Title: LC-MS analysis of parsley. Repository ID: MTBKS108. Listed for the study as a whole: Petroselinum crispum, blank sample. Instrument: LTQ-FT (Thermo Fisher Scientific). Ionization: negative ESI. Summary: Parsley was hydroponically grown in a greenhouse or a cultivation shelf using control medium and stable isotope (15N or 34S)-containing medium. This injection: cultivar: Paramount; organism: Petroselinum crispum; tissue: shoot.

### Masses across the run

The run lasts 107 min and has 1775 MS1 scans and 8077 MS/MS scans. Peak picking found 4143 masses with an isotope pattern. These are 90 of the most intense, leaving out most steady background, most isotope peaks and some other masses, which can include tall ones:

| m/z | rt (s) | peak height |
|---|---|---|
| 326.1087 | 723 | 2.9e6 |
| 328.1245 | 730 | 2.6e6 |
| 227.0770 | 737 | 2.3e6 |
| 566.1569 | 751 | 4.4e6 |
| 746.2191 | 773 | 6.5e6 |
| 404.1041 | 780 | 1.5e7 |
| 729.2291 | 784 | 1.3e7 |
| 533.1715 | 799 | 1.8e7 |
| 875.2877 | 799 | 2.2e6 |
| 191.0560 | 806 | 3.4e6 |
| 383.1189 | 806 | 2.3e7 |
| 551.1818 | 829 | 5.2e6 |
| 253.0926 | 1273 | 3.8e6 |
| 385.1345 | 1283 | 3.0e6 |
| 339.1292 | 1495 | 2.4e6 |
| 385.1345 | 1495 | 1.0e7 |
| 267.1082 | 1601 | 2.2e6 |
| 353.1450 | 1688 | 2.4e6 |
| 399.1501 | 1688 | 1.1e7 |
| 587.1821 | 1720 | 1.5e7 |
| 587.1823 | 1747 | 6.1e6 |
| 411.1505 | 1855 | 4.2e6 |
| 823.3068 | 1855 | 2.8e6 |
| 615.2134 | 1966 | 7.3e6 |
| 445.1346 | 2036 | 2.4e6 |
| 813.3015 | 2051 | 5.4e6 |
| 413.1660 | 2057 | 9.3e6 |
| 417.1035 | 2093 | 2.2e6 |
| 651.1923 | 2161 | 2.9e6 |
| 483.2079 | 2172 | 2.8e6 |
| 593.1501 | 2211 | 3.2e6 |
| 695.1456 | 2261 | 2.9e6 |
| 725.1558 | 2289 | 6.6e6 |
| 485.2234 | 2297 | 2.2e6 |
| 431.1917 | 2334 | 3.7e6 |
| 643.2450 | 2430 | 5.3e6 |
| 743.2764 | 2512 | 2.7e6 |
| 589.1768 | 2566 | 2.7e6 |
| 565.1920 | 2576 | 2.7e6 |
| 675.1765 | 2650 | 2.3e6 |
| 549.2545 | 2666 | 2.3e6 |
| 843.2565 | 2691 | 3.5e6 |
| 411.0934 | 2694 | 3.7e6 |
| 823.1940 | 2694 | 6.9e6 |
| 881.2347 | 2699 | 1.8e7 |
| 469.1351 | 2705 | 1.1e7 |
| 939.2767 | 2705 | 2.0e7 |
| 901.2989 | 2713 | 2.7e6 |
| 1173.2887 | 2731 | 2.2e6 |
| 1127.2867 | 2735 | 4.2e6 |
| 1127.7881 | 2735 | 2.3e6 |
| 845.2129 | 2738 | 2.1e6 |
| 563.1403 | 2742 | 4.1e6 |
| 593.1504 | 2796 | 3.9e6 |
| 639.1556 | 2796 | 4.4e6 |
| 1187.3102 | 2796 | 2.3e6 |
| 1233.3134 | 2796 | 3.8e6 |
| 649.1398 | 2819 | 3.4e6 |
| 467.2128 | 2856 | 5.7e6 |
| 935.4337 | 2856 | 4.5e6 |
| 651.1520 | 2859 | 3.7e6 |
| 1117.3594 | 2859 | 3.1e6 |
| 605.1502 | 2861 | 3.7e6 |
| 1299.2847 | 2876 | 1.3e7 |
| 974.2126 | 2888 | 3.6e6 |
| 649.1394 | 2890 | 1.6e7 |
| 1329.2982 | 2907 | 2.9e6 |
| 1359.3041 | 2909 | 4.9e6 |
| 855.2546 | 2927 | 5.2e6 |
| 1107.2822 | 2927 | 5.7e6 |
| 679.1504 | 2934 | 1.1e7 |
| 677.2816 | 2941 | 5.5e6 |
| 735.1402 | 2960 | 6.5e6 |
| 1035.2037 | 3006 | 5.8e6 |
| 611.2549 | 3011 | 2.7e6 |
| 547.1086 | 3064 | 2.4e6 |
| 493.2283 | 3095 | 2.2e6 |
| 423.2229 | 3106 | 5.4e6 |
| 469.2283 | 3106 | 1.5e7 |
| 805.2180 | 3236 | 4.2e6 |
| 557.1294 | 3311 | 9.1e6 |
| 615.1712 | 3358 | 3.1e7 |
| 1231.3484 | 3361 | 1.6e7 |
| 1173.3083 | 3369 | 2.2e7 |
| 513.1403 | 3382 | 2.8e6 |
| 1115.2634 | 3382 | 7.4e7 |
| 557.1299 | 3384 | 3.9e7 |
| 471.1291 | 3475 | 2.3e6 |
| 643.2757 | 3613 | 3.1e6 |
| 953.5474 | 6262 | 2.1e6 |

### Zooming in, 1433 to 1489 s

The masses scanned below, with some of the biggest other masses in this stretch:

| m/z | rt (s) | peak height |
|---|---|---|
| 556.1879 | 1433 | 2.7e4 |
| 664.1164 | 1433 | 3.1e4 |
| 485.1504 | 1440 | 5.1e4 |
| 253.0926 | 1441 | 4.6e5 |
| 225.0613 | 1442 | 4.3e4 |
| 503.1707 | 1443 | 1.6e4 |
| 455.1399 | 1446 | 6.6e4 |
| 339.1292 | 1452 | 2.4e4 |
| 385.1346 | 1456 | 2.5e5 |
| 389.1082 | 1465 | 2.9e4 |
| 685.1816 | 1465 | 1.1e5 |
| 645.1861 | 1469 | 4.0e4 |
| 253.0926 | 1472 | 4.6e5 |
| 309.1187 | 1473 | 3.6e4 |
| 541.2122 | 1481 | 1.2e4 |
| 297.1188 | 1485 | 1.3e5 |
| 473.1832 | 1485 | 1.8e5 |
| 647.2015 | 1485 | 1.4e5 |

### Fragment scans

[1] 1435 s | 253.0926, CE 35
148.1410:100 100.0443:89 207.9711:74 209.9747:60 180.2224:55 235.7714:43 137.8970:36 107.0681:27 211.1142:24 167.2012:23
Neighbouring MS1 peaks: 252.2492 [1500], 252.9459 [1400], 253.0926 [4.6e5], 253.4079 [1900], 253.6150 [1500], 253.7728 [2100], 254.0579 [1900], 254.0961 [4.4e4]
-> Ion formula probably C9H17O8-. Some main peaks are unassigned, so the spectrum may be mixed.

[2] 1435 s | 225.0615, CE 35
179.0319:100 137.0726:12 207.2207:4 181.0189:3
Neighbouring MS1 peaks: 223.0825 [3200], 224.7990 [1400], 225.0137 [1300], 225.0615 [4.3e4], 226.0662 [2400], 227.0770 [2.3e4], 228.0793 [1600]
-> Ion formula probably C7H13O8-. This scan alone may not settle the call. Some main peaks are unassigned, so the spectrum may be mixed.

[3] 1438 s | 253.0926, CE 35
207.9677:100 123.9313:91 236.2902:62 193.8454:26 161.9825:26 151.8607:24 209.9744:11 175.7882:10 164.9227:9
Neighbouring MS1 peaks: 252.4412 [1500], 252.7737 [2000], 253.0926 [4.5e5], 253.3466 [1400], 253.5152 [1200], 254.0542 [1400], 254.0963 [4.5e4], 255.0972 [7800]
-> Ion formula probably C9H17O8-. Some main peaks are unassigned, so the spectrum may be mixed.

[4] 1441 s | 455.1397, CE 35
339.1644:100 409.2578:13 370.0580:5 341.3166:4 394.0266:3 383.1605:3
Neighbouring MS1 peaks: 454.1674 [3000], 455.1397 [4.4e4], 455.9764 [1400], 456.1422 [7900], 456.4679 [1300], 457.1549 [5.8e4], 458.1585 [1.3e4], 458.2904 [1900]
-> Candidate ion formulas, none certain: C22H23N4O5S-, score 0.14. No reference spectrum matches.

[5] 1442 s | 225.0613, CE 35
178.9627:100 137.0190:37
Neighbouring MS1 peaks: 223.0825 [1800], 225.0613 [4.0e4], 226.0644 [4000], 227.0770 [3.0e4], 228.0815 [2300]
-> Ion formula probably C7H13O8-. This scan alone may not settle the call. Some main peaks are unassigned, so the spectrum may be mixed.

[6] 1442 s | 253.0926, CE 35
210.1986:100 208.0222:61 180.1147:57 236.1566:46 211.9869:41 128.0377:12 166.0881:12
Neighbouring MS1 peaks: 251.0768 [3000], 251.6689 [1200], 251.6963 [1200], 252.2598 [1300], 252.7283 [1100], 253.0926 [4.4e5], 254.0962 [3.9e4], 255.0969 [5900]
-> Ion formula probably C9H17O8-. Some main peaks are unassigned, so the spectrum may be mixed.

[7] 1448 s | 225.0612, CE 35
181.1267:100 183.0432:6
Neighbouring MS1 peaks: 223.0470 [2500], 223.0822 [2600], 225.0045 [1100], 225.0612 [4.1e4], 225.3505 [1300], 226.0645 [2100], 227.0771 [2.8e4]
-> Ion formula probably C7H13O8-. This scan alone may not settle the call. Some main peaks are unassigned, so the spectrum may be mixed.

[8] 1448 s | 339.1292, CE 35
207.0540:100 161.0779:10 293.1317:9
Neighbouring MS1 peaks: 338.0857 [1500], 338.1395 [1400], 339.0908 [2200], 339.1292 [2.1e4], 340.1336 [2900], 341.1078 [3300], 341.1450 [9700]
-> The ion is C13H23O10-. This scan alone may not settle the call. Some main peaks are unassigned, so the spectrum may be mixed.

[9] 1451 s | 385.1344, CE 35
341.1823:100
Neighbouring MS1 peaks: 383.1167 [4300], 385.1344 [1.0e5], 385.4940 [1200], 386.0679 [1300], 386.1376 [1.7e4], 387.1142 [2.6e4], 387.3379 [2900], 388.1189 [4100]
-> The ion is C14H25O12-. This ion alone may not settle the call. Some main peaks are unassigned, so the spectrum may be mixed.

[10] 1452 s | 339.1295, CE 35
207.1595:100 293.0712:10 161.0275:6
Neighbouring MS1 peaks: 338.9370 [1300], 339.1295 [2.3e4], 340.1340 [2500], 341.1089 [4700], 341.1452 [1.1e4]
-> Likely formula C13H24O10 ([M-H]-, ion C13H23O10-). Likely class: Organooxygen compounds. This scan alone may not settle the call.
Fragment ions:
  207.1595: C10H23O4- loss of C3O6

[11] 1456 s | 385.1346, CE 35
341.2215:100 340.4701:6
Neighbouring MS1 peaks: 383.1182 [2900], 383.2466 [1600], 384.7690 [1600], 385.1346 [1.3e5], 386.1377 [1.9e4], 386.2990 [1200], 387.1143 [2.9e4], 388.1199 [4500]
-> Ion formula probably C14H25O12-. This ion alone may not settle the call. Some main peaks are unassigned, so the spectrum may be mixed.

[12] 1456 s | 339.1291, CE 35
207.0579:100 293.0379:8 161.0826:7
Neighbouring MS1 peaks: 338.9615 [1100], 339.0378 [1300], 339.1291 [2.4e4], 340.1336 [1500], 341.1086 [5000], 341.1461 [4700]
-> The ion is C13H23O10-. This scan alone may not settle the call. Some main peaks are unassigned, so the spectrum may be mixed.

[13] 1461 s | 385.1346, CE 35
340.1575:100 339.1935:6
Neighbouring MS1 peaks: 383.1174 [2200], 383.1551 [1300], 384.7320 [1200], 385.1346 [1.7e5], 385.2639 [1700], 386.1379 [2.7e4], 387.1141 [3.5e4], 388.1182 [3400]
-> Ion formula probably C14H25O12-. This ion alone may not settle the call. Some main peaks are unassigned, so the spectrum may be mixed.

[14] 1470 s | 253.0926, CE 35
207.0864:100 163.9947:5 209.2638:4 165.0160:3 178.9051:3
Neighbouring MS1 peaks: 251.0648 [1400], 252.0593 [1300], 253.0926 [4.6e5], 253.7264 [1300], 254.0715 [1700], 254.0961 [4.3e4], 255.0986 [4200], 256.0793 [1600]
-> Ion formula probably C9H17O8-. This scan alone may not settle the call.

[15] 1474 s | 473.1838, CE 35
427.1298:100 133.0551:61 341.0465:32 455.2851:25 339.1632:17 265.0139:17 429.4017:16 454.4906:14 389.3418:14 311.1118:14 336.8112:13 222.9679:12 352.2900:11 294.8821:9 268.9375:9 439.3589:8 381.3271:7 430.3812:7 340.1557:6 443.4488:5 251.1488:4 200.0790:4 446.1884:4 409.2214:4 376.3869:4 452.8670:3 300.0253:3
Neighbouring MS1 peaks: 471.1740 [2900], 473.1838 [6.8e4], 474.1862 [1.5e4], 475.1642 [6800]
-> Candidate ion formulas, none certain: C24H27F2N4O2S-, score 0.21. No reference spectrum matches.

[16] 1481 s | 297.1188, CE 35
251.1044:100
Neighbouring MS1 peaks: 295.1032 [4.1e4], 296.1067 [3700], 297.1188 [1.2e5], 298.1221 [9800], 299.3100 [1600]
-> The ion is C11H21O9-. This scan alone may not settle the call. Some main peaks are unassigned, so the spectrum may be mixed.

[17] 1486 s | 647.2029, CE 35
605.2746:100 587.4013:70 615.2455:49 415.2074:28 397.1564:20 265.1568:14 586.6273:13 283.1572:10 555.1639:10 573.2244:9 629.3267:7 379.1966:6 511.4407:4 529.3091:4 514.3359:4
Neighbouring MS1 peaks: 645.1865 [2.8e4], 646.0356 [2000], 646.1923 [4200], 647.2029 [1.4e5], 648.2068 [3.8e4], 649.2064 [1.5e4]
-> Ion formula probably C24H39O20-. This scan alone may not settle the call. Some main peaks are unassigned, so the spectrum may be mixed.

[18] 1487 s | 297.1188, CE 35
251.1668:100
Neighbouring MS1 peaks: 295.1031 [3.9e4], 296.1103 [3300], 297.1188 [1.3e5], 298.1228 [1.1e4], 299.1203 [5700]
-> The ion is C11H21O9-. This scan alone may not settle the call. Some main peaks are unassigned, so the spectrum may be mixed.

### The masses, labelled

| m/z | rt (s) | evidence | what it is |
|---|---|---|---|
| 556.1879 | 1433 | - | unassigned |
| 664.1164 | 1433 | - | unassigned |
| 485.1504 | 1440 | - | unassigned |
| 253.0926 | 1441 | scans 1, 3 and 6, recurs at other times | tentatively C9H17O8- (the spectrum may be mixed) (perhaps background, or a peak's tail) |
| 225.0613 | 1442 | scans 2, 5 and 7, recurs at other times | tentatively C7H13O8- (the spectrum may be mixed) (perhaps background, or a peak's tail) |
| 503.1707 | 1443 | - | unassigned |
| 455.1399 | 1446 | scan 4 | unassigned |
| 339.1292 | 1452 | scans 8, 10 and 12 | probably C13H24O10 [M-H]- |
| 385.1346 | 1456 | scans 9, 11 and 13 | probably C14H25O12- (the spectrum may be mixed) |
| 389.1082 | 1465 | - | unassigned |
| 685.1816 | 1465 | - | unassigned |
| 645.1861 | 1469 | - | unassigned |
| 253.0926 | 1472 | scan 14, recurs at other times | tentatively C9H17O8- (perhaps background, or a peak's tail) |
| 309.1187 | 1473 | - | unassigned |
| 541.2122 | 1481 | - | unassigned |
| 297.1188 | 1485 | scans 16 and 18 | probably C11H21O9- (the spectrum may be mixed) |
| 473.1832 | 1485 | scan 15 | unassigned |
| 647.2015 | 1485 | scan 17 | tentatively C24H39O20- (the spectrum may be mixed) |